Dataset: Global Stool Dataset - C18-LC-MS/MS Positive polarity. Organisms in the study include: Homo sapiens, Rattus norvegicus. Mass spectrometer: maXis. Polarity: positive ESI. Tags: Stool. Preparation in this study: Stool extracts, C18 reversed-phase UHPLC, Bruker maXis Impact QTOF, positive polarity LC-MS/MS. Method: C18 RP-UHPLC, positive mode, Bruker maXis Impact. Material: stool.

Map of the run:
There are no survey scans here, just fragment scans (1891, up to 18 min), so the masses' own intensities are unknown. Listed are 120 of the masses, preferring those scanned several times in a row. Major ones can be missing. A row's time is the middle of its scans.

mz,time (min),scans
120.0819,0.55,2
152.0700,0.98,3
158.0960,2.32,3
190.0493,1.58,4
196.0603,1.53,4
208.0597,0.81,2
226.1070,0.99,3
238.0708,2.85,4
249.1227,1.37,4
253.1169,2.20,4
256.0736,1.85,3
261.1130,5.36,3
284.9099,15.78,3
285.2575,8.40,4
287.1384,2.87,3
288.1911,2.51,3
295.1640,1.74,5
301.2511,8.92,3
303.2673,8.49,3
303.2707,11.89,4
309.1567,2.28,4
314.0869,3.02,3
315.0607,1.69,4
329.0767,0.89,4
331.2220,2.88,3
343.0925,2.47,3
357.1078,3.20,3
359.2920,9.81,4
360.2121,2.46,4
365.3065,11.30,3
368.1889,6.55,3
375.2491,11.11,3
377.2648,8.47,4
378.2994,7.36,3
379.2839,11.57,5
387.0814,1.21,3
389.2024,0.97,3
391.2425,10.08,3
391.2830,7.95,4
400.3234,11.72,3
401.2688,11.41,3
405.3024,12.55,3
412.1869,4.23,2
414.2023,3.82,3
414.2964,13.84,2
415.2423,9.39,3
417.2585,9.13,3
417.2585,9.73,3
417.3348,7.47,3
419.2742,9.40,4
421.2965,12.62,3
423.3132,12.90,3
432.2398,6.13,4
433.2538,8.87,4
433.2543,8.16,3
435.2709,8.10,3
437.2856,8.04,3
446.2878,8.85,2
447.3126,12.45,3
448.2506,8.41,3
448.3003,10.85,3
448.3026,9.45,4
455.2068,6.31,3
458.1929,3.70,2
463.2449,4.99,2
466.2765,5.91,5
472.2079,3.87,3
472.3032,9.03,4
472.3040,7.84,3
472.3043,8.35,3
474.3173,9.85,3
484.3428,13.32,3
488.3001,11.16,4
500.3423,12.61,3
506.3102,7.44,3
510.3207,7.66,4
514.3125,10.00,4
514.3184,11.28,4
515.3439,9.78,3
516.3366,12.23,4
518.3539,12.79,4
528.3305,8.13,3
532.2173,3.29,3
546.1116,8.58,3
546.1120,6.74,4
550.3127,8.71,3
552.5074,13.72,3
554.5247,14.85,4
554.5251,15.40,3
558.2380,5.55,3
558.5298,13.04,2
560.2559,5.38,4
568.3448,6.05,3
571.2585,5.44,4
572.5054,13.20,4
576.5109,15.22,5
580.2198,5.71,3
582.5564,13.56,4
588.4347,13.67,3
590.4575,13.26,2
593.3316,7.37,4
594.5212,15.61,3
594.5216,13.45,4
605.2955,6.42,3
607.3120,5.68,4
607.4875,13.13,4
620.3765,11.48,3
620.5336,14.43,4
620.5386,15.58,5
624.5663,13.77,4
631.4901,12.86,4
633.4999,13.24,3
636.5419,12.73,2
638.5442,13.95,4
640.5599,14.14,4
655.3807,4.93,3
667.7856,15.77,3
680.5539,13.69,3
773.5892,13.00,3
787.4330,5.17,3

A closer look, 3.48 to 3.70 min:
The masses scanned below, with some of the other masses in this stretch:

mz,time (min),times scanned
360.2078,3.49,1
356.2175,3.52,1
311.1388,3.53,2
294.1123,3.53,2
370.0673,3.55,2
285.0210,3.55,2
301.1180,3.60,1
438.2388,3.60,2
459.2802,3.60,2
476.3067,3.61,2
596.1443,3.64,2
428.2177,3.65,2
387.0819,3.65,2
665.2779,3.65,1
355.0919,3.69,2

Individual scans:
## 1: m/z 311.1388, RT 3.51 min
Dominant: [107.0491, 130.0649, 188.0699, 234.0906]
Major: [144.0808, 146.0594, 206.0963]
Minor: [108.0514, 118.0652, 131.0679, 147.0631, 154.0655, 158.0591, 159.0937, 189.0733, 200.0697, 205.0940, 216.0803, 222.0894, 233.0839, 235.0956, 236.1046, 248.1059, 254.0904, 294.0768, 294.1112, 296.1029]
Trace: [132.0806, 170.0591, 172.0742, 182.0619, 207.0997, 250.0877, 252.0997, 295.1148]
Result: [M+H]+ of C18H18N2O3; a weak lead is O=C(O)C(Cc1c[nH]c2ccccc12)NCc1ccc(O)cc1 or something close to it. Confidence 0.51.
Assigned peaks: 294.1112 C18H16NO3+ loss of NH3; 252.0997 C16H14NO2+ loss of C2H5NO; 248.1059 C17H14NO+ loss of CH5NO2; 236.1046 C16H14NO+ loss of C2H5NO2; 234.0906 C16H12NO+ loss of C2H7NO2; 222.0894 C15H12NO+ loss of C3H7NO2; 216.0803 C16H10N+; 206.0963 C15H12N+; 200.0697 C12H10NO2+; 188.0699 C11H10NO2+; 172.0742 C11H10NO+; 170.0591 C11H8NO+; 158.0591 C10H8NO+; 154.0655 C11H8N+; 146.0594 C9H8NO+; 144.0808 C10H10N+; 132.0806 C9H10N+; 130.0649 C9H8N+; 118.0652 C8H8N+; 107.0491 C7H7O+
Chance of each structure for C18H18N2O3 [M+H]+: O=C(O)C(Cc1c[nH]c2ccccc12)NCc1ccc(O)cc1 0.28; O=C(O)C(Cc1c[nH]c2ccccc12)NCc1ccccc1O 0.04; not listed 0.68

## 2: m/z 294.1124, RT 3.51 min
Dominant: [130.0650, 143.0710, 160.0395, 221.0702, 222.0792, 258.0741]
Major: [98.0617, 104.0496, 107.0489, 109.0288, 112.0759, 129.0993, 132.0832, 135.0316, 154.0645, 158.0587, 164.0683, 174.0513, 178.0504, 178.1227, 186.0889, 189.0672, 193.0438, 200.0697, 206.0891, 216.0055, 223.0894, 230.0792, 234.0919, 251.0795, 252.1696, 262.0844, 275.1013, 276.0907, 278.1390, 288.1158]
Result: Elutes with scan 1, and the two masses fit one molecule, C18H18N2O3, as [M+H]+ there and [M+H-NH3]+ here. So this ion is probably C18H16NO3+.

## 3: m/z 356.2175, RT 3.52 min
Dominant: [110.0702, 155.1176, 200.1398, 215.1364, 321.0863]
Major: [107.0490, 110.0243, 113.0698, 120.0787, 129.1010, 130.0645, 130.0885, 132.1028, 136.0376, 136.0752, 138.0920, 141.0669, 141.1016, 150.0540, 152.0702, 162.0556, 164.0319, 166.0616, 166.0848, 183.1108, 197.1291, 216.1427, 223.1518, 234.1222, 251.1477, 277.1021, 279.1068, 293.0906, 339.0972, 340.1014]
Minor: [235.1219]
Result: Tentative composition C17H30N3O5+. Another ion of the same compound would help confirm this. Confidence 0.75.
Assigned peaks: 183.1108 C9H15N2O2+; 166.0848 C9H12NO2+; 166.0616 C9H10O3+•; 155.1176 C8H15N2O+; 152.0702 C8H10NO2+; 150.0540 C8H8NO2+; 141.1016 C7H13N2O+; 136.0752 C8H10NO+; 136.0376 C7H6NO2+; 130.0645 C9H8N+; 129.1010 C6H13N2O+; 113.0698 C5H9N2O+; 110.0702 C5H8N3+; 107.0490 C7H7O+

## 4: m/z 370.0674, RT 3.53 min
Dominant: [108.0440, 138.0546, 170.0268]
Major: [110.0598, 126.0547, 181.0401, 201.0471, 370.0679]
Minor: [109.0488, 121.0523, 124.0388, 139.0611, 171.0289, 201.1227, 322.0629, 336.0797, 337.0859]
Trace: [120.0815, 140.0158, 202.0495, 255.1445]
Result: Likely formula C15H13F2N3O4S ([M+H]+, ion C15H14F2N3O4S+). Confidence 0.95. Likely class: Benzimidazoles.
Assigned peaks: 370.0679 C15H14F2N3O4S+ (precursor); 337.0859 C15H13F2N3O4+•; 336.0797 C15H12F2N3O4+ loss of H2S; 322.0629 C14H10F2N3O4+ loss of CH4S; 139.0611 C7H9NO2+•

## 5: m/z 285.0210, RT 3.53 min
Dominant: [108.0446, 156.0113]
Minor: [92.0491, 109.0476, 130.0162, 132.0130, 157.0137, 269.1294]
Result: Likely Sulfachloropyridazine, Nc1ccc(S(=O)(=O)Nc2ccc(Cl)nn2)cc1 (C10H9ClN4O2S, [M+H]+). Confidence 0.89. Likely class: Benzene and substituted derivatives.
Assigned peaks: 156.0113 C6H6NO2S+; 130.0162 C4H5ClN3+; 108.0446 C6H6NO+; 92.0491 C6H6N+
Chance of each structure for C10H9ClN4O2S [M+H]+: Sulfachloropyridazine, Nc1ccc(S(=O)(=O)Nc2ccc(Cl)nn2)cc1 0.89; Sulfaclozine, Nc1ccc(S(=O)(=O)Nc2cncc(Cl)n2)cc1 0.04; not listed 0.07

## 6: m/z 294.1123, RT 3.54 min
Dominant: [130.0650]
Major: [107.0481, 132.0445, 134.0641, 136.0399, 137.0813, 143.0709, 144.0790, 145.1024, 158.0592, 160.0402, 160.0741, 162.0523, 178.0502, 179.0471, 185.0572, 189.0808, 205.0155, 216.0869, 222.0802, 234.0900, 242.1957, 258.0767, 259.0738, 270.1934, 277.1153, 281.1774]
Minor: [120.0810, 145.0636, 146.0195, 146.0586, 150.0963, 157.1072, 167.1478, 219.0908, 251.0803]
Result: Comes out with scan 1, and together they fit one molecule, C18H18N2O3, as [M+H]+ there and [M+H-NH3]+ here. So this ion is probably C18H16NO3+.

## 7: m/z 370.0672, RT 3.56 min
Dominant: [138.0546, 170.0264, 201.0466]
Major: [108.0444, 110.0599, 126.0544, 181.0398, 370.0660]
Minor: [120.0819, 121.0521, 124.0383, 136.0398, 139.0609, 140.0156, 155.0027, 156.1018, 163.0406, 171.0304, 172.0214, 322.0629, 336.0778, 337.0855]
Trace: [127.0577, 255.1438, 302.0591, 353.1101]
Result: Likely formula C15H13F2N3O4S ([M+H]+, ion C15H14F2N3O4S+). Confidence 0.95. Likely class: Benzimidazoles.
Assigned peaks: 370.0660 C15H14F2N3O4S+ (precursor); 337.0855 C15H13F2N3O4+•; 336.0778 C15H12F2N3O4+ loss of H2S; 322.0629 C14H10F2N3O4+ loss of CH4S; 126.0544 C6H8NO2+; 124.0383 C6H6NO2+

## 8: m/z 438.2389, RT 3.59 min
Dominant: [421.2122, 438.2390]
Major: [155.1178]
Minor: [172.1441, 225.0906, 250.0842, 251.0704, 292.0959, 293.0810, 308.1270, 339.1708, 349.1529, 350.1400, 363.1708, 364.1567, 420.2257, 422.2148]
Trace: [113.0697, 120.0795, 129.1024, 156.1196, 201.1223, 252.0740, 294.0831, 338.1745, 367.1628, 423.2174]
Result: Likely Lunarine, O=C1CCC23C=CC(=O)NCCCCNCCCNC(=O)C=Cc4ccc(c2c4)OC3C1 (C25H31N3O4, [M+H]+). Confidence 0.83. Likely class: Coumarans.
Assigned peaks: 438.2390 C25H32N3O4+ (precursor); 421.2122 C25H29N2O4+ loss of NH3; 420.2257 C25H30N3O3+ loss of H2O; 367.1628 C21H23N2O4+ loss of C4H9N; 349.1529 C21H21N2O3+ loss of C4H11NO; 338.1745 C21H24NO3+; 308.1270 C19H18NO3+; 293.0810 C18H13O4+; 292.0959 C18H14NO3+; 251.0704 C16H11O3+; 250.0842 C16H12NO2+; 225.0906 C15H13O2+; 201.1223 C9H17N2O3+; 172.1441 C8H18N3O+; 155.1178 C8H15N2O+; 129.1024 C6H13N2O+; 120.0795 C8H10N+; 113.0697 C5H9N2O+
Chance of each structure for C25H31N3O4 [M+H]+: Lunarine, O=C1CCC23C=CC(=O)NCCCCNCCCNC(=O)C=Cc4ccc(c2c4)OC3C1 0.83; O=C1CCC23C=CC(=O)NCCCNCCCCNC(=O)C=Cc4ccc(c2c4)OC3C1 0.11; not listed 0.06

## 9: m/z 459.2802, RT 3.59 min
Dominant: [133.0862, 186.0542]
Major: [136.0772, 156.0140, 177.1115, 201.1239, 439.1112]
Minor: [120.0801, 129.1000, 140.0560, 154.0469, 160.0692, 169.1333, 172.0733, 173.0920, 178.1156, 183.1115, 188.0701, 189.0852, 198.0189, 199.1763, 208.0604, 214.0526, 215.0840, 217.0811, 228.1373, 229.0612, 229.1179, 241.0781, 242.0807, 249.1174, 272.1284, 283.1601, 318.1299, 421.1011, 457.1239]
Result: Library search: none. No formula scored well. Small ions: 169.1333 C9H17N2O+, 133.0862 C6H13O3+, 120.0801 C8H10N+.

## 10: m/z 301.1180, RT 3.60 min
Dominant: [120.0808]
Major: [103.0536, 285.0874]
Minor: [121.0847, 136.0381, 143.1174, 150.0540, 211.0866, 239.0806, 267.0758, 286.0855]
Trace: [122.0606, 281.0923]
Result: Likely formula C16H16N2O4 ([M+H]+, ion C16H17N2O4+). Confidence 0.95. Likely class: Carboxylic acids and derivatives.
Assigned peaks: 285.0874 C15H13N2O4+ loss of CH4; 267.0758 C15H11N2O3+; 239.0806 C14H11N2O2+ loss of C2H6O2; 211.0866 C13H11N2O+ loss of C3H6O3; 150.0540 C8H8NO2+; 136.0381 C7H6NO2+; 122.0606 C7H8NO+; 120.0808 C8H10N+; 103.0536 C8H7+
Chance of each structure for C16H16N2O4 [M+H]+: NC(Cc1ccccc1)C(=O)Nc1ccc(O)c(C(=O)O)c1 (in silico) 0.11; not listed 0.89

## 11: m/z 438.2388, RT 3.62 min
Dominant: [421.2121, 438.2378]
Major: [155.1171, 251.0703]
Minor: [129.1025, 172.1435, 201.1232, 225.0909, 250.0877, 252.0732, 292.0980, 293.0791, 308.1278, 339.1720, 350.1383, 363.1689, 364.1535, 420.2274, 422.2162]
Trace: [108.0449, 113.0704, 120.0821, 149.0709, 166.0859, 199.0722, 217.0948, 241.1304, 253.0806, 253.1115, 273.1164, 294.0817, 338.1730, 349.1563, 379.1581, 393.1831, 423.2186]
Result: Likely Lunarine, O=C1CCC23C=CC(=O)NCCCCNCCCNC(=O)C=Cc4ccc(c2c4)OC3C1 (C25H31N3O4, [M+H]+). Confidence 0.82. Likely class: Coumarans.
Assigned peaks: 438.2378 C25H32N3O4+ (precursor); 421.2121 C25H29N2O4+ loss of NH3; 420.2274 C25H30N3O3+ loss of H2O; 364.1535 C22H22NO4+ loss of C3H10N2; 363.1689 C22H23N2O3+ loss of C3H9NO; 350.1383 C21H20NO4+ loss of C4H12N2; 339.1720 C23H21N3+•; 338.1730 C21H24NO3+; 308.1278 C19H18NO3+; 293.0791 C18H13O4+; 251.0703 C16H11O3+; 225.0909 C15H13O2+; 217.0948 C12H13N2O2+; 201.1232 C9H17N2O3+; 172.1435 C8H18N3O+; 166.0859 C9H12NO2+; 155.1171 C8H15N2O+; 149.0709 C8H9N2O+; 129.1025 C6H13N2O+; 113.0704 C5H9N2O+; 108.0449 C6H6NO+
Chance of each structure for C25H31N3O4 [M+H]+: Lunarine, O=C1CCC23C=CC(=O)NCCCCNCCCNC(=O)C=Cc4ccc(c2c4)OC3C1 0.82; O=C1CCC23C=CC(=O)NCCCNCCCCNC(=O)C=Cc4ccc(c2c4)OC3C1 0.11; not listed 0.07

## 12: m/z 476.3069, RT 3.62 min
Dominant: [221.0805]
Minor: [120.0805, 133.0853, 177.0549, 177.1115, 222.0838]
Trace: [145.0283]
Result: Tentatively decaethylene glycol, OCCOCCOCCOCCOCCOCCOCCOCCOCCOCCO (C20H42O11, [M+NH4]+). Confidence 0.65. Likely class: Organooxygen compounds.
Assigned peaks: 221.0805 C12H13O4+; 177.1115 C8H17O4+; 177.0549 C10H9O3+; 145.0283 C9H5O2+; 133.0853 C6H13O3+
Chance of each structure for C20H42O11 [M+NH4]+: decaethylene glycol, OCCOCCOCCOCCOCCOCCOCCOCCOCCOCCO 0.65; CCOC(O)COCCOCCOCCOCCOCCOCCOCCOCCO 0.03; not listed 0.32

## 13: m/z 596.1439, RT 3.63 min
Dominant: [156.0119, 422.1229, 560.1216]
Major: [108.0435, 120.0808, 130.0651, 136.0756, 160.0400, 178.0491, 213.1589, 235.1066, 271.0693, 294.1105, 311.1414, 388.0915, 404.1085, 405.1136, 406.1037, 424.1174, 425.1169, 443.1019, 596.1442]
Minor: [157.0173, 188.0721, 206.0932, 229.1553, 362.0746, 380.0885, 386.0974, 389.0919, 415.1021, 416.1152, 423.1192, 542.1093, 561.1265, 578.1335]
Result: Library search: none. No formula scored well. Losses from the precursor: H2O to 578.1335, 2 H2O to 560.1216, 3 H2O to 542.1093. Small ions: 136.0756 C8H10NO+, 130.0651 C9H8N+, 120.0808 C8H10N+.

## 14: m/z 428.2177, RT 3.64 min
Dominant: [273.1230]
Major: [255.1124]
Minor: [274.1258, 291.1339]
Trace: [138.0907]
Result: The ion is C23H30N3O5+. Confidence 0.97.
Assigned peaks: 291.1339 C15H19N2O4+; 273.1230 C15H17N2O3+; 255.1124 C15H15N2O2+; 138.0907 C8H12NO+

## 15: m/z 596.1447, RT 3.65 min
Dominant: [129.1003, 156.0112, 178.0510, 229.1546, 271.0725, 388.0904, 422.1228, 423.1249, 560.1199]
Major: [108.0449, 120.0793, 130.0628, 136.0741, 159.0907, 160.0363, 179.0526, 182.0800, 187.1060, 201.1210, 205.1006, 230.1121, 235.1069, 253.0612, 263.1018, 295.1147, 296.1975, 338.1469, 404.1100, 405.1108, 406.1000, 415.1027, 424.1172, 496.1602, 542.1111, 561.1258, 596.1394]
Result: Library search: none. No formula scored well. Losses from the precursor: 2 H2O to 560.1199, 3 H2O to 542.1111. Small ions: 159.0907 C10H11N2+, 108.0449 C6H6NO+.

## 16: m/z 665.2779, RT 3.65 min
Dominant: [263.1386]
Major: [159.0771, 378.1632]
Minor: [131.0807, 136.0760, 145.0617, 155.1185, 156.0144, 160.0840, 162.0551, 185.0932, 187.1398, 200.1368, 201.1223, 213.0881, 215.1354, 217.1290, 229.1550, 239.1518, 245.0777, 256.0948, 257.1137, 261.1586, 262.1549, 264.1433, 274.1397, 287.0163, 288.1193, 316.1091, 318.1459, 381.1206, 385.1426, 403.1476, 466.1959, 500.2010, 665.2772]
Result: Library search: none. No formula scored well. Small ions: 136.0760 C8H10NO+, 131.0807 C5H11N2O2+.

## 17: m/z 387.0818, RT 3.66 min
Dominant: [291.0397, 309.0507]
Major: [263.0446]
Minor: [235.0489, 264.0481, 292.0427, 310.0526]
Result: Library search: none. Formula candidates: C18H15N2O8+, score 0.28.

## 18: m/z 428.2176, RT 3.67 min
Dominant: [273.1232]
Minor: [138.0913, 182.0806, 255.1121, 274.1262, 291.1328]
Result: The ion is C23H30N3O5+. Confidence 0.97.
Assigned peaks: 291.1328 C15H19N2O4+; 273.1232 C15H17N2O3+; 255.1121 C15H15N2O2+; 182.0806 C9H12NO3+; 138.0913 C8H12NO+

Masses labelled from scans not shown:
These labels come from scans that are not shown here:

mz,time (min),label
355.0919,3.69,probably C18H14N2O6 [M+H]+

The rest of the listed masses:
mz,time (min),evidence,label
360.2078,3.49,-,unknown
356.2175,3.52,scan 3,tentatively C17H30N3O5+
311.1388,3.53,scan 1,"tentatively O=C(O)C(Cc1c[nH]c2ccccc12)NCc1ccc(O)cc1 or an isomer, C18H18N2O3 [M+H]+"
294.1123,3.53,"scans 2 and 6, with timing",probably [M+H-NH3]+ of the molecule that gives 311.1388 (tentatively O=C(O)C(Cc1c[nH]c2ccccc12)NCc1ccc(O)cc1 or an isomer)
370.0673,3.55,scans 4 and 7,probably C15H13F2N3O4S [M+H]+
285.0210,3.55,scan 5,"likely Sulfachloropyridazine, C10H9ClN4O2S [M+H]+, often an added standard"
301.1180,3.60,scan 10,probably C16H16N2O4 [M+H]+
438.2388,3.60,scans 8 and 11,"likely Lunarine, C25H31N3O4 [M+H]+"
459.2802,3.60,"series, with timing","probably [M+H]+ of the molecule that gives 476.3067 (tentatively decaethylene glycol), usually a lab contaminant"
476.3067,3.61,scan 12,"tentatively decaethylene glycol, C20H42O11 [M+NH4]+, usually a lab contaminant"
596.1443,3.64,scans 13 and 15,unknown
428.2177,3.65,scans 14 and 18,C23H30N3O5+
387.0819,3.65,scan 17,unknown
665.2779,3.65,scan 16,unknown

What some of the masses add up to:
- At 3.53 min, 2 masses probably come from one molecule, tentatively O=C(O)C(Cc1c[nH]c2ccccc12)NCc1ccc(O)cc1 or an isomer (C18H18N2O3): 311.1388 [M+H]+ and 294.1123 [M+H-NH3]+.
- At 3.61 min, 2 masses probably come from one molecule, tentatively decaethylene glycol (C20H42O11), usually a lab contaminant: 476.3067 [M+NH4]+ and 459.2802 [M+H]+.